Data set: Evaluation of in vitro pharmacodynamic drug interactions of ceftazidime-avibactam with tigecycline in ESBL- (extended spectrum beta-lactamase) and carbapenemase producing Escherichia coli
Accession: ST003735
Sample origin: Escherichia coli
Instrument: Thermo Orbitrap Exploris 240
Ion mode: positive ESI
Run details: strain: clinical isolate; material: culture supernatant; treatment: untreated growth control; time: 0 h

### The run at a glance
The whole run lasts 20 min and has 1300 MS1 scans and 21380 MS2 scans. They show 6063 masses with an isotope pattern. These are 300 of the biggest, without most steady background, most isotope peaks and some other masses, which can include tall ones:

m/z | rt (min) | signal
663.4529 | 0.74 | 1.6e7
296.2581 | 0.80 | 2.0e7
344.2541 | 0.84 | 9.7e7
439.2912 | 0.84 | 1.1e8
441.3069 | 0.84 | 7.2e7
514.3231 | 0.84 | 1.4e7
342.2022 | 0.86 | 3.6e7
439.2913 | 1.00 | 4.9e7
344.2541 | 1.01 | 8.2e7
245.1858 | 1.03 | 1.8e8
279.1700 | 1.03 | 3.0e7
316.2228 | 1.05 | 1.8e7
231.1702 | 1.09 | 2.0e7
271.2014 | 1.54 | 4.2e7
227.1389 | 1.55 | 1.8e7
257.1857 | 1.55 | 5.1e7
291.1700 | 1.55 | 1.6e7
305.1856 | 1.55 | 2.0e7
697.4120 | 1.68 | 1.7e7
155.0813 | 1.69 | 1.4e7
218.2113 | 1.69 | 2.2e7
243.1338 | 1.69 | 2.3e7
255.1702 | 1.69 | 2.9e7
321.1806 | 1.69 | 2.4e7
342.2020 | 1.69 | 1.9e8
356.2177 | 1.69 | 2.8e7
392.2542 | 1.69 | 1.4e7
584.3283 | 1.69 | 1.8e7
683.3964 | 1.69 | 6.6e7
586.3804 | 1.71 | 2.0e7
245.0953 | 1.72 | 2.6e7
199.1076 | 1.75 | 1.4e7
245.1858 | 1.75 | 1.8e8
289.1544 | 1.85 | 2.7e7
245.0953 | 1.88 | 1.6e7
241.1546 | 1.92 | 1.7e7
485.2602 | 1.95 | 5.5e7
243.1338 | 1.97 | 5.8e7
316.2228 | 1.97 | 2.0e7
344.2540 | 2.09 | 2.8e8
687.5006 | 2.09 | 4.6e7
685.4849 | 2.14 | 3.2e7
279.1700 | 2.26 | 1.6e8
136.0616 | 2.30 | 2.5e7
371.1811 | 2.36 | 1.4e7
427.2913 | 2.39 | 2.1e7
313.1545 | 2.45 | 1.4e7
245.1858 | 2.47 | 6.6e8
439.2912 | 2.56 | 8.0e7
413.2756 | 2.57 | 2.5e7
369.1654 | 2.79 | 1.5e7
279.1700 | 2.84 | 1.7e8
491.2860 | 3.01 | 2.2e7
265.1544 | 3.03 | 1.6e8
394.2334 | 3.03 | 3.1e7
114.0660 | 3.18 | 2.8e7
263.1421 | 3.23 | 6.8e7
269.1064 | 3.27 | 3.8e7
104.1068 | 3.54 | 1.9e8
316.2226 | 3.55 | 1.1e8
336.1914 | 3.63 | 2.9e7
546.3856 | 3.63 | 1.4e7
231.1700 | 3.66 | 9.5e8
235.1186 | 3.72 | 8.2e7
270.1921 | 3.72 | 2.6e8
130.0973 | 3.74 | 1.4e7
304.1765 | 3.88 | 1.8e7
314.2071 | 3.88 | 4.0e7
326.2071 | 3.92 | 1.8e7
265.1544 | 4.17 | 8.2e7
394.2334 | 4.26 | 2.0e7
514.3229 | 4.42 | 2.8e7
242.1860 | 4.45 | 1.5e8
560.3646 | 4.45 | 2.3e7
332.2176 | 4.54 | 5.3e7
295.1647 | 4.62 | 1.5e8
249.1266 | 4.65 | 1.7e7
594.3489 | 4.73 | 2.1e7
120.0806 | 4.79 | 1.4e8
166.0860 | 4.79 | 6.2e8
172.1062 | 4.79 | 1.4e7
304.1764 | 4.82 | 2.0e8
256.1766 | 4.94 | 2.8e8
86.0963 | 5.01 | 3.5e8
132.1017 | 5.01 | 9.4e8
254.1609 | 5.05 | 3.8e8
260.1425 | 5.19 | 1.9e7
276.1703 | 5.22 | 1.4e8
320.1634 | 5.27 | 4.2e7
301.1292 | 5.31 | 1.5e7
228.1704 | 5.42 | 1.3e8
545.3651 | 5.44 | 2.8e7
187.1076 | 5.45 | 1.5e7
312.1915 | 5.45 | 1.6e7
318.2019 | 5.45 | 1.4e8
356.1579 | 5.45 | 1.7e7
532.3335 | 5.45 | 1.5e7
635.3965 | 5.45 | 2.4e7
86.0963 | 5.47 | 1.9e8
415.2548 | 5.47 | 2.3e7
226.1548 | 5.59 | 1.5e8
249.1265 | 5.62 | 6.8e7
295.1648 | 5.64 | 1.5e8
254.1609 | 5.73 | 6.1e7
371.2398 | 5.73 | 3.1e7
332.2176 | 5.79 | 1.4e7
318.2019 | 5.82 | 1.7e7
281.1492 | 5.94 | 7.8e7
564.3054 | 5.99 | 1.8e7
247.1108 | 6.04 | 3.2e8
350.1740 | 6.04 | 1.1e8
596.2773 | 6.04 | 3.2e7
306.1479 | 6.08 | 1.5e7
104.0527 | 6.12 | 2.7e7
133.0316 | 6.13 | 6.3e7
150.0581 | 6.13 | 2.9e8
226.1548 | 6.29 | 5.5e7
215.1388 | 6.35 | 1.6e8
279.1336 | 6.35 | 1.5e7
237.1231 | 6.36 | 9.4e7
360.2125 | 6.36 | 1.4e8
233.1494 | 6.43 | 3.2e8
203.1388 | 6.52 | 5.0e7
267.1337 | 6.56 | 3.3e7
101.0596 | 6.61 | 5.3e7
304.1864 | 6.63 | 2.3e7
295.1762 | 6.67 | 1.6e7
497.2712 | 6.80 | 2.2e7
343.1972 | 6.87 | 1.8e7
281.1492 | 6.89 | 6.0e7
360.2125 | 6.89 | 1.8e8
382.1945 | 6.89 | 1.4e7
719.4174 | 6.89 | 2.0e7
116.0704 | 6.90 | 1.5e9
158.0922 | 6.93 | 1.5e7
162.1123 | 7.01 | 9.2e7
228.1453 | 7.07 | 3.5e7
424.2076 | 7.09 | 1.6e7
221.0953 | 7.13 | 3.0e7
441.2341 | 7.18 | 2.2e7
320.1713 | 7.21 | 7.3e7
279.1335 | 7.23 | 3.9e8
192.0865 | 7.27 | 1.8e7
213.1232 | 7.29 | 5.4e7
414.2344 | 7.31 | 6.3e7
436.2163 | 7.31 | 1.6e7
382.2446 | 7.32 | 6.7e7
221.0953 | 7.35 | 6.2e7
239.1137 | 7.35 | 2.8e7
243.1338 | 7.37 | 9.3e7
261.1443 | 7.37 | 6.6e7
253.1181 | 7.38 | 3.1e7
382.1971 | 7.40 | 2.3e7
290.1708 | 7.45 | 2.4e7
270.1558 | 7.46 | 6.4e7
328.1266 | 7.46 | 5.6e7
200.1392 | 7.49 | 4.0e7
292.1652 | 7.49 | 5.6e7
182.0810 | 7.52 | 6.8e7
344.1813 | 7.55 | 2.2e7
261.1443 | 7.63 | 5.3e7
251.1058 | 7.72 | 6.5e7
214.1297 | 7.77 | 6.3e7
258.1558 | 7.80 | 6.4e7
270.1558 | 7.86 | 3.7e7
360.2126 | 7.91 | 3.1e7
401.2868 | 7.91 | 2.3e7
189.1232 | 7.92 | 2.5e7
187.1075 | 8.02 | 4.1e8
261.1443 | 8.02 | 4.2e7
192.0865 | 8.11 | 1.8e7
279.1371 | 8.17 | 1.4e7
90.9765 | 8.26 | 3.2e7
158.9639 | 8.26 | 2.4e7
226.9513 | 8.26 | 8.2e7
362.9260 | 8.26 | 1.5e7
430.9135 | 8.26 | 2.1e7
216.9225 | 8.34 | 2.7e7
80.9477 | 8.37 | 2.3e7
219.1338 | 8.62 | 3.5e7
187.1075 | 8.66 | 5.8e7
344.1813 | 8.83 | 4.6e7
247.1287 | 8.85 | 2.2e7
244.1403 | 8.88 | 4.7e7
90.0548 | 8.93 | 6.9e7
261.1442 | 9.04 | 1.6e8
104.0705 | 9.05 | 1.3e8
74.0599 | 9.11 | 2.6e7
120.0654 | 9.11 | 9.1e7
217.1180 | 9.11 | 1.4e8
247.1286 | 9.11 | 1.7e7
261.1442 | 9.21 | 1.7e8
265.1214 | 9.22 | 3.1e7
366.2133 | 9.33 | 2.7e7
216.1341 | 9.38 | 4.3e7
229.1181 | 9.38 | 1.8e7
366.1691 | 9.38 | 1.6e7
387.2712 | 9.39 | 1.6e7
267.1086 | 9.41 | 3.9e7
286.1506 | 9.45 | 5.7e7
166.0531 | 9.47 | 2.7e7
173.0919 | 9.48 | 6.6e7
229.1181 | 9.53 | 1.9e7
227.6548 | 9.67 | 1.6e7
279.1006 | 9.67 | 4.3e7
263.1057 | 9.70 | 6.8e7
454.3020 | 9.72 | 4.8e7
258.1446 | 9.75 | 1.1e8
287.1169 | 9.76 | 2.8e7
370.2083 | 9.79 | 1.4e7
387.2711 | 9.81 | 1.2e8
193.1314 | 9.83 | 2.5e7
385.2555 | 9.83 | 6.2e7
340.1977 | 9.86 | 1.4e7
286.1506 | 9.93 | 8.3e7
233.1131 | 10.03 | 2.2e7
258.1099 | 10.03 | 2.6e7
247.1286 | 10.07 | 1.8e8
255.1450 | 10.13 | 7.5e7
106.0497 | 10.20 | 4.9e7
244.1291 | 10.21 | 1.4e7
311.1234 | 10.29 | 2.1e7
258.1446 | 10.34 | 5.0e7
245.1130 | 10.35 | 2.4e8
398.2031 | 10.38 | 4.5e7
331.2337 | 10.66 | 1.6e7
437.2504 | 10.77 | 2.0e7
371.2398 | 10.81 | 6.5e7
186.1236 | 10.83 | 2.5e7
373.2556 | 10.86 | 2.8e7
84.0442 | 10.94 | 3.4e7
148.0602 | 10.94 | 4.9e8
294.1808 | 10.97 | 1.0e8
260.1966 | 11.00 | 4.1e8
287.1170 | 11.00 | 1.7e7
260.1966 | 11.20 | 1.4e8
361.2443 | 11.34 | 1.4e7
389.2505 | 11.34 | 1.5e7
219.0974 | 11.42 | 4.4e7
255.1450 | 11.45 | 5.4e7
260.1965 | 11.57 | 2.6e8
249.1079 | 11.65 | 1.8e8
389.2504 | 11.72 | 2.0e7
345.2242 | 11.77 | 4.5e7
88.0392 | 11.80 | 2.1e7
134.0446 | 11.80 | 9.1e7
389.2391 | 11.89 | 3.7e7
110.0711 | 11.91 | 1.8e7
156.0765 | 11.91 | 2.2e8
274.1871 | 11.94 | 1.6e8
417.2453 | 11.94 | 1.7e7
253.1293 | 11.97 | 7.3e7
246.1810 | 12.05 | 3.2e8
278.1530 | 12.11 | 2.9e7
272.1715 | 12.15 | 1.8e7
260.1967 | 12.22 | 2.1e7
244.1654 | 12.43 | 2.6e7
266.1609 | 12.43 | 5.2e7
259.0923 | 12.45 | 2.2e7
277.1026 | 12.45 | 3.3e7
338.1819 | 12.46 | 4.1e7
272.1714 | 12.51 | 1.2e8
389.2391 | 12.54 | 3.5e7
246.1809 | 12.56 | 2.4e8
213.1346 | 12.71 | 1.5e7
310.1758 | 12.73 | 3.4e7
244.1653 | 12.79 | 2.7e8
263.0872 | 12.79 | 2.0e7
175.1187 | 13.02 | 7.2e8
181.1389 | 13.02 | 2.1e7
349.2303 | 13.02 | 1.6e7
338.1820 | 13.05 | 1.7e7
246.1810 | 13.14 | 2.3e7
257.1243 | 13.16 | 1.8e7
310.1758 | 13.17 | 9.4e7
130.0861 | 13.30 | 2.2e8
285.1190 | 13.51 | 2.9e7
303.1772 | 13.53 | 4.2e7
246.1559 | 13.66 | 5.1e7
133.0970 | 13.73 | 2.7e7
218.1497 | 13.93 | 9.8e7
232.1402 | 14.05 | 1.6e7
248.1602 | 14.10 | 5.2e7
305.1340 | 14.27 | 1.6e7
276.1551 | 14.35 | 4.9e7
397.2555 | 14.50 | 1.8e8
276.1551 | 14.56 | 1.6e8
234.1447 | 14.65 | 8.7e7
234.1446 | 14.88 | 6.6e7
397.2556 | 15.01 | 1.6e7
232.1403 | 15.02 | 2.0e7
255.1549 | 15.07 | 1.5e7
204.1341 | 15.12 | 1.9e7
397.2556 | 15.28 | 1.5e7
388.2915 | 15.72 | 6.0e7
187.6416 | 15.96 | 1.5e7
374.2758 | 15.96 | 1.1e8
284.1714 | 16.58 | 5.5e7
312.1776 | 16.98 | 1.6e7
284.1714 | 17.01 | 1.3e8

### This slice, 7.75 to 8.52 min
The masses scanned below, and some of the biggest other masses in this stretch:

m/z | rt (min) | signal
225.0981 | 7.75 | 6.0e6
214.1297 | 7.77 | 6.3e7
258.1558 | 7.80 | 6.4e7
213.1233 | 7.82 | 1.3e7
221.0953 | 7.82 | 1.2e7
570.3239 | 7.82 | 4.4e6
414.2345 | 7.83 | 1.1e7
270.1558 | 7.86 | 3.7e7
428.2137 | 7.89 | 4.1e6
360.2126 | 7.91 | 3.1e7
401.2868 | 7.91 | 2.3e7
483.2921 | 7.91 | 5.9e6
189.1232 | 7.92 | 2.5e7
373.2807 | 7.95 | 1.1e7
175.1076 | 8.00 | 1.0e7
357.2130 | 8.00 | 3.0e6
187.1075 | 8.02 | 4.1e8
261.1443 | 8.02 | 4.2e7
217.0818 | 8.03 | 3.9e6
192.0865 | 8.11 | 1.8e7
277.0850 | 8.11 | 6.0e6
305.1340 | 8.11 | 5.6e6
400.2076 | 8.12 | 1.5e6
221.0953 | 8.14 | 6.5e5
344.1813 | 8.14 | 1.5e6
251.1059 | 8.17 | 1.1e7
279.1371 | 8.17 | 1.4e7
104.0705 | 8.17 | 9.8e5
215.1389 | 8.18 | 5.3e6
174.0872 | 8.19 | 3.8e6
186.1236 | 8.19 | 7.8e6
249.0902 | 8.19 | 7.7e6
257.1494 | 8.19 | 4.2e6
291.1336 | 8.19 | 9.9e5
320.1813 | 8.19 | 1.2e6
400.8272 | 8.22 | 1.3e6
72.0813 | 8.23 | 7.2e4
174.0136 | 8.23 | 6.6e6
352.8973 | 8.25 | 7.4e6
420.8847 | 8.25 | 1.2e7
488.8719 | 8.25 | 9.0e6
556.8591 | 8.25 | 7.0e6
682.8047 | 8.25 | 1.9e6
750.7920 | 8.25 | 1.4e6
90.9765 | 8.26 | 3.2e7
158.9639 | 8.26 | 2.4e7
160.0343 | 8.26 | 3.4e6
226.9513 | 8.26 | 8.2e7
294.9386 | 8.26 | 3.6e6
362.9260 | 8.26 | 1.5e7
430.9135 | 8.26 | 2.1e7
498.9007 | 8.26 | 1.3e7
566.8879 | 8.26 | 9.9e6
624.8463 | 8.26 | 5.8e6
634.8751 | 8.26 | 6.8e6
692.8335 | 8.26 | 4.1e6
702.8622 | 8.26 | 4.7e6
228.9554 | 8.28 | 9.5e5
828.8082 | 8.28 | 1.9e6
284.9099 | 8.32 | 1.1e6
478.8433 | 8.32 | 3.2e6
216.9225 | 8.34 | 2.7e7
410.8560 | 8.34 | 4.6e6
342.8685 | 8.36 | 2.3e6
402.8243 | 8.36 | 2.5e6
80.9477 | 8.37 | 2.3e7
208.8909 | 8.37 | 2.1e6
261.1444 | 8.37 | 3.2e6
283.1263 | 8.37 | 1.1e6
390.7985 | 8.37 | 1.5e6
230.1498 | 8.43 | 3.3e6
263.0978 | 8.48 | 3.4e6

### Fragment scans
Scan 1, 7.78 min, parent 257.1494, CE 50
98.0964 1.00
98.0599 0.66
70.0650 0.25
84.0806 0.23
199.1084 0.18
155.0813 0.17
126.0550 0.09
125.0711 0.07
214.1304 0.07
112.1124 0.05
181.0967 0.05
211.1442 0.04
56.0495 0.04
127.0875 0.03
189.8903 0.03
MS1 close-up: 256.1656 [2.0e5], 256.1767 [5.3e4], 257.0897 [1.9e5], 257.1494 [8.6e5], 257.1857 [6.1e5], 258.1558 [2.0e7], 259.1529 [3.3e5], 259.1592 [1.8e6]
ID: Ion formula probably C12H21N2O4+. Confidence 0.53.
Annotated peaks:
m/z 70.0650 C4H8N+
m/z 84.0806 C5H10N+
m/z 98.0599 C5H8NO+
m/z 98.0964 C6H12N+
m/z 112.1124 C7H14N+
m/z 125.0711 C6H9N2O+
m/z 126.0550 C6H8NO2+
m/z 155.0813 C7H11N2O2+
m/z 181.0967 C9H13N2O2+ loss of C3H8O2
m/z 199.1084 C9H15N2O3+ loss of C3H6O
m/z 211.1442 C11H19N2O2+ loss of CH2O2

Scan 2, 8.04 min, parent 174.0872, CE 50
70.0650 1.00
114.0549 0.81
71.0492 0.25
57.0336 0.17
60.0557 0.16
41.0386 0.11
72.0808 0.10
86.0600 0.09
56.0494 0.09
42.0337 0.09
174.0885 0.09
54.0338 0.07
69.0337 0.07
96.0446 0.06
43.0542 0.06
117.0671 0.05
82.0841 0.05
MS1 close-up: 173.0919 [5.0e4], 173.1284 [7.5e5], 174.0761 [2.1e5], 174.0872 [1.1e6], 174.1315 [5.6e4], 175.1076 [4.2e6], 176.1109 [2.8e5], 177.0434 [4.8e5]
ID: Ion C6H12N3O3+, likely [M+H]+ of C6H11N3O3; structure open. Confidence 0.85. Likely class: Carboxylic acids and derivatives.
Chance of each structure for C6H11N3O3 [M+H]+:
2-oxoarginine, N=C(N)NCCCC(=O)C(=O)O: 0.48
5-(hydrazinylmethylideneamino)-2-oxopentanoic acid, NN=CNCCCC(=O)C(=O)O: 0.04
not listed: 0.48
Annotated peaks:
m/z 41.0386 C3H5+
m/z 42.0337 C2H4N+
m/z 43.0542 C3H7+
m/z 54.0338 C3H4N+
m/z 56.0494 C3H6N+
m/z 57.0336 C3H5O+
m/z 69.0337 C4H5O+
m/z 70.0650 C4H8N+
m/z 71.0492 C4H7O+
m/z 72.0808 C4H10N+
m/z 86.0600 C4H8NO+ loss of C2H4N2O2
m/z 96.0446 C5H6NO+ loss of CH6N2O2
m/z 114.0549 C5H8NO2+ loss of CH4N2O
m/z 174.0885 precursor

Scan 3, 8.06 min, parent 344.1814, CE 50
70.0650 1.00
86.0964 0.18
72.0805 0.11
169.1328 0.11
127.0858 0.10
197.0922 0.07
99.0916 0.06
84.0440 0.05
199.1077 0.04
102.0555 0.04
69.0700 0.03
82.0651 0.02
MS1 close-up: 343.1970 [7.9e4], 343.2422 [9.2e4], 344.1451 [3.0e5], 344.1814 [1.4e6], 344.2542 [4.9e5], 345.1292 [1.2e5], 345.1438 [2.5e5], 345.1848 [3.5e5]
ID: Likely Pro-Val-Glu, CC(C)C(NC(=O)C1CCCN1)C(=O)NC(CCC(=O)O)C(=O)O or a close isomer (C15H25N3O6, [M+H]+). Confidence 0.71.
Annotated peaks:
m/z 70.0650 C4H8N+
m/z 72.0805 C4H10N+
m/z 84.0440 C4H6NO+
m/z 86.0964 C5H12N+
m/z 99.0916 C5H11N2+
m/z 102.0555 C4H8NO2+
m/z 127.0858 C6H11N2O+
m/z 169.1328 C9H17N2O+
m/z 197.0922 C9H13N2O3+
m/z 199.1077 C9H15N2O3+

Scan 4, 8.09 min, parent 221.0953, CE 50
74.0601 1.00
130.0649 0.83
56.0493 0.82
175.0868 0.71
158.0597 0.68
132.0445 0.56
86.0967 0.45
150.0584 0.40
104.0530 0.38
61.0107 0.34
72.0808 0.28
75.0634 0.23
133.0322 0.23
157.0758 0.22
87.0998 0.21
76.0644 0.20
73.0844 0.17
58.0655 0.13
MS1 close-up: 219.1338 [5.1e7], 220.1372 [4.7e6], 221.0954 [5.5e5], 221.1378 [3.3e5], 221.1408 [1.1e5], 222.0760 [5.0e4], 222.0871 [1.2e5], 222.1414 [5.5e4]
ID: Tentatively Alanyl-methionine, CSCCC(NC(=O)C(C)N)C(=O)O or a related isomer (C8H16N2O3S, [M+H]+). Confidence 0.51.
Annotated peaks:
m/z 56.0493 C3H6N+
m/z 58.0655 C3H8N+
m/z 61.0107 C2H5S+
m/z 72.0808 C4H10N+
m/z 74.0601 C3H8NO+
m/z 86.0967 C5H12N+
m/z 104.0530 C4H10NS+
m/z 133.0322 C5H9O2S+ loss of C3H8N2O
m/z 150.0584 C5H12NO2S+ loss of C3H5NO

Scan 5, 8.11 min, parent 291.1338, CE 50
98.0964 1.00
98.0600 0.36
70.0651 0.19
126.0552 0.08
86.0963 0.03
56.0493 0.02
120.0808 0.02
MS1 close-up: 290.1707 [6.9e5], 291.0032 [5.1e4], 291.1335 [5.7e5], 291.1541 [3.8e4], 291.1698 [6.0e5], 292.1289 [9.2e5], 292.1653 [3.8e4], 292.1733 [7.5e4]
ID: Ion C15H19N2O4+, likely [M+H]+ of C15H18N2O4; structure open. Confidence 0.88. The spectrum may be mixed.
Annotated peaks:
m/z 70.0651 C4H8N+
m/z 98.0600 C5H8NO+
m/z 98.0964 C6H12N+
m/z 126.0552 C6H8NO2+

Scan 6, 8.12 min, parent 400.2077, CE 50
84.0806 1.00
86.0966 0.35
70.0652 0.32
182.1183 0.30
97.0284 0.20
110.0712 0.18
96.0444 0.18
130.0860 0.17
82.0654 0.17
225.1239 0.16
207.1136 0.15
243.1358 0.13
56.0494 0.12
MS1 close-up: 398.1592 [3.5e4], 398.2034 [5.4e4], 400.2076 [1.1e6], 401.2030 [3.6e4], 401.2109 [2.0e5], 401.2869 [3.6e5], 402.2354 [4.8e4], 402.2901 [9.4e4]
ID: Ion formula probably C18H30N3O7+. This ion alone may not settle the call. Confidence 0.85.
Annotated peaks:
m/z 56.0494 C3H6N+
m/z 70.0652 C4H8N+
m/z 82.0654 C5H8N+
m/z 84.0806 C5H10N+
m/z 86.0966 C5H12N+
m/z 96.0444 C5H6NO+
m/z 97.0284 C5H5O2+
m/z 110.0712 C5H8N3+
m/z 130.0860 C6H12NO2+
m/z 182.1183 C10H16NO2+
m/z 207.1136 C11H15N2O2+
m/z 225.1239 C11H17N2O3+

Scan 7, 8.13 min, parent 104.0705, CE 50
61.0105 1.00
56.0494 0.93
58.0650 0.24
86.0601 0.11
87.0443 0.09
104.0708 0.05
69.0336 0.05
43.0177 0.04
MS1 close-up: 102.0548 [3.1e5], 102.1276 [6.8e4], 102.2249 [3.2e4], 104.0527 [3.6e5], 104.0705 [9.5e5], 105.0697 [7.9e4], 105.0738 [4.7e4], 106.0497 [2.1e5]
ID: Ion C4H10NO2+, likely [M+H]+ of C4H9NO2; structure open. Confidence 0.86.
Chance of each structure for C4H9NO2 [M+H]+:
(3-aminooxetan-3-yl)methanol, NC1(CO)COC1: 0.11
not listed: 0.89
Annotated peaks:
m/z 56.0494 C3H6N+ loss of CH4O2
m/z 58.0650 C3H8N+ loss of CH2O2
m/z 69.0336 C4H5O+ loss of H2O + NH3
m/z 86.0601 C4H8NO+ loss of H2O
m/z 87.0443 C4H7O2+ loss of NH3
m/z 104.0708 precursor

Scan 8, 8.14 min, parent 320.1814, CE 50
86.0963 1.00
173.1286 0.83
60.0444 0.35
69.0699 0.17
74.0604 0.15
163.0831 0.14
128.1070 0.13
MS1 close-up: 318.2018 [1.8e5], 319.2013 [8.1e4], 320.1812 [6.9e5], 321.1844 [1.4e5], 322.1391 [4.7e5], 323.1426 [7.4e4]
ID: Ion C13H26N3O6+, likely [M+H]+ of C13H25N3O6; structure open. Confidence 0.97. Likely class: Polypeptides.
Annotated peaks:
m/z 60.0444 C2H6NO+
m/z 69.0699 C5H9+
m/z 74.0604 C3H8NO+
m/z 86.0963 C5H12N+
m/z 128.1070 C7H14NO+
m/z 173.1286 C8H17N2O2+

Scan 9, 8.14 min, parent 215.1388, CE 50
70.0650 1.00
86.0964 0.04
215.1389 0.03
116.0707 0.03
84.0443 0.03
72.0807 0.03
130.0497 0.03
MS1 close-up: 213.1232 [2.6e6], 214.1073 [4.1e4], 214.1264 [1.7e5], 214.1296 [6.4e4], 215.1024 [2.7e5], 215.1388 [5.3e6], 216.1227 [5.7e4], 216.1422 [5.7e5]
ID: Likely H-Pro-Val-OH, CC(C)C(NC(=O)C1CCCN1)C(=O)O or a close isomer (C10H18N2O3, [M+H]+). Confidence 0.78. Likely class: Carboxylic acids and derivatives.
Annotated peaks:
m/z 70.0650 C4H8N+
m/z 215.1389 precursor

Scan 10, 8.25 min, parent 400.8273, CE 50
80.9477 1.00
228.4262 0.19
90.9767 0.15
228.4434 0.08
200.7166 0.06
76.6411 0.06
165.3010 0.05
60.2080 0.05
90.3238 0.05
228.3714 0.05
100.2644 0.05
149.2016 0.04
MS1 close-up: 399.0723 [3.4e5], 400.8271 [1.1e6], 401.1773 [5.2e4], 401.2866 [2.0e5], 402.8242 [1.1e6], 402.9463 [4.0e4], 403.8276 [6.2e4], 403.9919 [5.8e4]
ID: Reads as inorganic or metal-containing ion. Confidence 0.80.

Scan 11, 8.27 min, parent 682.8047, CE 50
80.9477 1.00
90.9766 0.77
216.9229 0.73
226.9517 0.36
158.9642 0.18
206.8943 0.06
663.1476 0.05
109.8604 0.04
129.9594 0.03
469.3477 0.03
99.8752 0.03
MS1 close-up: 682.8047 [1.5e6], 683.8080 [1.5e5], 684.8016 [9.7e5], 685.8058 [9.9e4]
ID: Reads as inorganic or metal-containing ion. Confidence 0.80.

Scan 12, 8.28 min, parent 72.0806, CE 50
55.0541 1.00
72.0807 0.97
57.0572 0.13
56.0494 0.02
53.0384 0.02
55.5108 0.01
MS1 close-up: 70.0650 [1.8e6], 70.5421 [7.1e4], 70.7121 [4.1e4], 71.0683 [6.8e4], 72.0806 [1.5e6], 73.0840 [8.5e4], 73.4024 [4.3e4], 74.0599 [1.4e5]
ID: Ion formula C4H10N+; adduct and structure open. Possibly formed in the source. Confidence 1.00.
Annotated peaks:
m/z 55.0541 C4H7+ loss of NH3
m/z 72.0807 precursor

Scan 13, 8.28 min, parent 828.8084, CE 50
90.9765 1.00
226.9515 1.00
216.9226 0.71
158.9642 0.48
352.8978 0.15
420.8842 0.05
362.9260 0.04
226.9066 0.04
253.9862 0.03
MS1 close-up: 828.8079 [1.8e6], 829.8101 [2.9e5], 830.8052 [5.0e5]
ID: Probably not a sample metabolite as such: salt cluster ion, C11H11O22ClNa13+. Confidence 0.81.

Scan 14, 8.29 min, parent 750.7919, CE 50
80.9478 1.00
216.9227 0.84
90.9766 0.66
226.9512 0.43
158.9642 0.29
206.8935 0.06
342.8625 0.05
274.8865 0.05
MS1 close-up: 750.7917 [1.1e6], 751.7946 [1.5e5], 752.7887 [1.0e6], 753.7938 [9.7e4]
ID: Probably not a sample metabolite as such: salt cluster ion, C9H9O18Cl2Na12+. Confidence 0.92.

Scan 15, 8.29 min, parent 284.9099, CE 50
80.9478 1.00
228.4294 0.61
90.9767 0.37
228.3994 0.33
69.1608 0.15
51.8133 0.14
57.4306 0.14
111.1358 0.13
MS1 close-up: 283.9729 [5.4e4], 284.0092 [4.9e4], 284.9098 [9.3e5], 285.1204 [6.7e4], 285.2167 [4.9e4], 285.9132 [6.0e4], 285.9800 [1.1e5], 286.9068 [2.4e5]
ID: Probably not a sample metabolite as such: salt cluster ion, C3H3O6ClNa5+. Confidence 0.95.

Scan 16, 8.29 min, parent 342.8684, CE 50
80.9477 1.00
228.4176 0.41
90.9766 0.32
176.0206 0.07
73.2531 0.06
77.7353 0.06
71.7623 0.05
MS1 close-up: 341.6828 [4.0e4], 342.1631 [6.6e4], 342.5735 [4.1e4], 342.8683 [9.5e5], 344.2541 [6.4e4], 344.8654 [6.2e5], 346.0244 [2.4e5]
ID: Probably not a sample metabolite as such: salt cluster ion, C3H3O6Cl2Na6+. A better scan would help confirm this. Confidence 0.93.

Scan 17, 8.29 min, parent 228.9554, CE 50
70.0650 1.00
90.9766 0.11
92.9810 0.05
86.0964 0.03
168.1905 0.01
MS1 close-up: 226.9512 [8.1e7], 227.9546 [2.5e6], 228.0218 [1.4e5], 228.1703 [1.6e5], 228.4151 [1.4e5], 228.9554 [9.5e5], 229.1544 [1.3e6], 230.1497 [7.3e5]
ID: Reads as inorganic or metal-containing ion. A better scan would help confirm this. Confidence 0.78. The spectrum may be mixed.

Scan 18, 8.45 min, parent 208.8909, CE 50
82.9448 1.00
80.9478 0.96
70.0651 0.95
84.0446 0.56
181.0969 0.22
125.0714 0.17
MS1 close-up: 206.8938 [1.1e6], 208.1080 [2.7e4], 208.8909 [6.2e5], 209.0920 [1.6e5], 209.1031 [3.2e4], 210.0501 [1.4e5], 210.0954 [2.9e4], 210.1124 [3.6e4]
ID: Not annotated.

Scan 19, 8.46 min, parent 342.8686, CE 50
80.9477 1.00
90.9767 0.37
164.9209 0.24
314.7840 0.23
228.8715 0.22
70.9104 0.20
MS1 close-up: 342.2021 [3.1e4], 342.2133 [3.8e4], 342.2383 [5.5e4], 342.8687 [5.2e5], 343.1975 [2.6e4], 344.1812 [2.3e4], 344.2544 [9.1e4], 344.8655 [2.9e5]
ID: Probably not a sample metabolite as such: salt cluster ion, C3H3O6Cl2Na6+. Confidence 0.94.

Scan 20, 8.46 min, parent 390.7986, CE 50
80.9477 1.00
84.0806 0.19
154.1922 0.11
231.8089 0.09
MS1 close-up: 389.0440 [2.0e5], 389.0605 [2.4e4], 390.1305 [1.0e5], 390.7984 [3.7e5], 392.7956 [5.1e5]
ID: Reads as inorganic or metal-containing ion. Confidence 0.65.

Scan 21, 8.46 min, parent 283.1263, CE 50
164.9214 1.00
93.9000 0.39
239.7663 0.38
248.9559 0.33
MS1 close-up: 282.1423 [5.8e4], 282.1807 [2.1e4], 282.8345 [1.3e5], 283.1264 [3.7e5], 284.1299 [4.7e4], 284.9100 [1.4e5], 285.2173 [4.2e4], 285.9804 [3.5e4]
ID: Ion formula C11H20N2NaO5+; adduct and structure open. A better scan would help confirm this. Some main peaks are unassigned, so the spectrum may be mixed.

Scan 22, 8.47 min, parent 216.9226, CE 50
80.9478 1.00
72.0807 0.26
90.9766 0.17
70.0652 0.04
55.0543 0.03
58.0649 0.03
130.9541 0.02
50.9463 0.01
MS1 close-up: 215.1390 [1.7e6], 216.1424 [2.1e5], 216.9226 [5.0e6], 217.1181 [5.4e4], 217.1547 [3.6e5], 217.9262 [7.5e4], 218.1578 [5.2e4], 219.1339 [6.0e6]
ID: Probably not a sample metabolite as such: salt cluster ion, C2H2O4ClNa4+. Confidence 0.97.

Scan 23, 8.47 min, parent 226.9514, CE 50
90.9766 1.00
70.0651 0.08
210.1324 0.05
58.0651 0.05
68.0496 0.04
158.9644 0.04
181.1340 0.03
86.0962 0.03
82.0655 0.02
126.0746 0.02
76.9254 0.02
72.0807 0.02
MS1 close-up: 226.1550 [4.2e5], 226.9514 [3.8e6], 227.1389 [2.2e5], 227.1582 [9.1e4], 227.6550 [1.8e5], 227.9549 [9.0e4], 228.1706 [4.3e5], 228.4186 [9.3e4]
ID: Reads as salt cluster ion. Confidence 0.80.

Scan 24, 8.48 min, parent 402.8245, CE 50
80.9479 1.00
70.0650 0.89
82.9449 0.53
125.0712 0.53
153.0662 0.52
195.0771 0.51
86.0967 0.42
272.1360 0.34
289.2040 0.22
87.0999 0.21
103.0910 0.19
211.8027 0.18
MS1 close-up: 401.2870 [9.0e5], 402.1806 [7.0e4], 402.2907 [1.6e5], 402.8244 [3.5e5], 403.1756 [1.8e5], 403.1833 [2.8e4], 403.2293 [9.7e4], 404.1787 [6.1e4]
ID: Reads as inorganic or metal-containing ion. A better scan would help confirm this. Confidence 0.78.

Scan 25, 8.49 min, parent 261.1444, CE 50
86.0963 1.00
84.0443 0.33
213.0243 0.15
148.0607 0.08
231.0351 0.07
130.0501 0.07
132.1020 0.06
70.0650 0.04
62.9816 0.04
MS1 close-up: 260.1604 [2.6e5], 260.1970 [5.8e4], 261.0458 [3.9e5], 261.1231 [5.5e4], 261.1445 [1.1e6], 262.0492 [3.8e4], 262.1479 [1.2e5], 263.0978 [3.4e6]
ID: Likely Leu-Glu, CC(C)CC(N)C(=O)NC(CCC(=O)O)C(=O)O or a close isomer (C11H20N2O5, [M+H]+). Confidence 0.86. Likely class: Carboxylic acids and derivatives.
Annotated peaks:
m/z 70.0650 C4H8N+
m/z 84.0443 C4H6NO+
m/z 86.0963 C5H12N+
m/z 130.0501 C5H8NO3+
m/z 132.1020 C6H14NO2+
m/z 148.0607 C5H10NO4+

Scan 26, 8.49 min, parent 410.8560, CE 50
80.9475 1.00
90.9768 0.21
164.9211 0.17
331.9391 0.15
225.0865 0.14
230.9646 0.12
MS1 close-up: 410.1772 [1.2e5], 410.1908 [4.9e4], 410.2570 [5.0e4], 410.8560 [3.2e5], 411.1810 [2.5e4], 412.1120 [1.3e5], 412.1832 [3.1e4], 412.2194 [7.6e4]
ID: Probably not a sample metabolite as such: salt cluster ion, C4O4Cl2F6Na5+. Confidence 0.88.

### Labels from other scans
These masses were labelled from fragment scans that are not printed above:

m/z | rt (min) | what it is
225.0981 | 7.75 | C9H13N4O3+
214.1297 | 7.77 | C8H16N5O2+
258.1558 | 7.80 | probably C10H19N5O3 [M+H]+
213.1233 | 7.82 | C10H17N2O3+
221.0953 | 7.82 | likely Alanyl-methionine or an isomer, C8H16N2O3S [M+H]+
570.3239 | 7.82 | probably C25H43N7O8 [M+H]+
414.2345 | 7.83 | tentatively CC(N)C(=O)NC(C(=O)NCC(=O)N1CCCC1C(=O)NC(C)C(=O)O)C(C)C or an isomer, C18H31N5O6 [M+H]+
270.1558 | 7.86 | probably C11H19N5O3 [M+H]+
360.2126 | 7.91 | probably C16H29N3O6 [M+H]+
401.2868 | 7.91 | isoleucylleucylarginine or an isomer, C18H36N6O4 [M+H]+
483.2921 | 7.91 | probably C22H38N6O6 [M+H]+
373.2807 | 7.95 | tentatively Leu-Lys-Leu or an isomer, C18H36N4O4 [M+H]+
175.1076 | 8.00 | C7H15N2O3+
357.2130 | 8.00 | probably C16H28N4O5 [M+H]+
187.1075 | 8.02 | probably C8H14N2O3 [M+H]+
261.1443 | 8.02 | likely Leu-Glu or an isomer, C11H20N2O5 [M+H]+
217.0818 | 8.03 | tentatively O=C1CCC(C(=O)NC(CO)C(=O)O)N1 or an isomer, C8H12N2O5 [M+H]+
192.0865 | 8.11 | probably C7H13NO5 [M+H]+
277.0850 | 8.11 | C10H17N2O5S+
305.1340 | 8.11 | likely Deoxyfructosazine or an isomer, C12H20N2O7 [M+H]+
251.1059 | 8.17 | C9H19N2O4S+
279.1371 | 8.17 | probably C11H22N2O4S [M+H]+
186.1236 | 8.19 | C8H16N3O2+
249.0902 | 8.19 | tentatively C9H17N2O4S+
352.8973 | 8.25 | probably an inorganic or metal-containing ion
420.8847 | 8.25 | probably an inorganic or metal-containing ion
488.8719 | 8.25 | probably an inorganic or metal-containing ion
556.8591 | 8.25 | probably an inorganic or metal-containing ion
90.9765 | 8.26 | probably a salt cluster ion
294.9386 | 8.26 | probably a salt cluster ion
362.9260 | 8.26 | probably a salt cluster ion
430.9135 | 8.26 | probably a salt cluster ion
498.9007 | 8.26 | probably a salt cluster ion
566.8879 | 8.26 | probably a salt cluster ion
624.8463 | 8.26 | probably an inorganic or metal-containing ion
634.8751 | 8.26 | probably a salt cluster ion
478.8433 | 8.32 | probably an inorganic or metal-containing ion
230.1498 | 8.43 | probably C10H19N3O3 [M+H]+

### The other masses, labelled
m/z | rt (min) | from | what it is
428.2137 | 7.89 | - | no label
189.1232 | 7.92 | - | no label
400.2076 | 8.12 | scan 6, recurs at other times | tentatively C18H30N3O7+ (perhaps background, or a peak's tail)
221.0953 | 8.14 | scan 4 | tentatively Alanyl-methionine or an isomer, C8H16N2O3S [M+H]+
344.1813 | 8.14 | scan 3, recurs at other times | likely Pro-Val-Glu or an isomer, C15H25N3O6 [M+H]+ (perhaps background, or a peak's tail)
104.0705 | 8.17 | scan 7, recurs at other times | probably C4H9NO2 [M+H]+ (perhaps background, or a peak's tail)
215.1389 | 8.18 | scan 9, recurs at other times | likely H-Pro-Val-OH or an isomer, C10H18N2O3 [M+H]+ (perhaps background, or a peak's tail)
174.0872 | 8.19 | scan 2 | probably C6H11N3O3 [M+H]+
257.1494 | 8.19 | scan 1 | tentatively C12H21N2O4+
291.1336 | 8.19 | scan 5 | probably C15H18N2O4 [M+H]+ (the spectrum may be mixed)
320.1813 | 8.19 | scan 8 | probably C13H25N3O6 [M+H]+
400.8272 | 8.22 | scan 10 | probably an inorganic or metal-containing ion
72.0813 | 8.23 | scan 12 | C4H10N+
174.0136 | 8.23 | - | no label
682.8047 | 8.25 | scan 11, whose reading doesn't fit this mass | no label
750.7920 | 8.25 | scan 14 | probably a salt cluster ion
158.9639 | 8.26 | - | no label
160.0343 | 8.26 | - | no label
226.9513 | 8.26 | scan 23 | probably a salt cluster ion
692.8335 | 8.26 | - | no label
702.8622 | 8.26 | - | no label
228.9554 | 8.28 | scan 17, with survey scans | probably an isotope peak of 226.9513
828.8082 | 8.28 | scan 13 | probably a salt cluster ion
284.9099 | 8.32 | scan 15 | probably a salt cluster ion
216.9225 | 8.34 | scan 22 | probably a salt cluster ion
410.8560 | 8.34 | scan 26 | probably a salt cluster ion
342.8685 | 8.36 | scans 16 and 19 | probably a salt cluster ion
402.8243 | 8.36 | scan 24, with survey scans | probably an isotope peak of 400.8272
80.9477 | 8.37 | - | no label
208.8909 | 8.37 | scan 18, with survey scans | probably an isotope peak of 206.8938
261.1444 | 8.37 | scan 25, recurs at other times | likely Leu-Glu or an isomer, C11H20N2O5 [M+H]+ (perhaps background, or a peak's tail)
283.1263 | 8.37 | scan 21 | probably C11H20N2NaO5+ (the spectrum may be mixed)
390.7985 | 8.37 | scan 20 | probably an inorganic or metal-containing ion
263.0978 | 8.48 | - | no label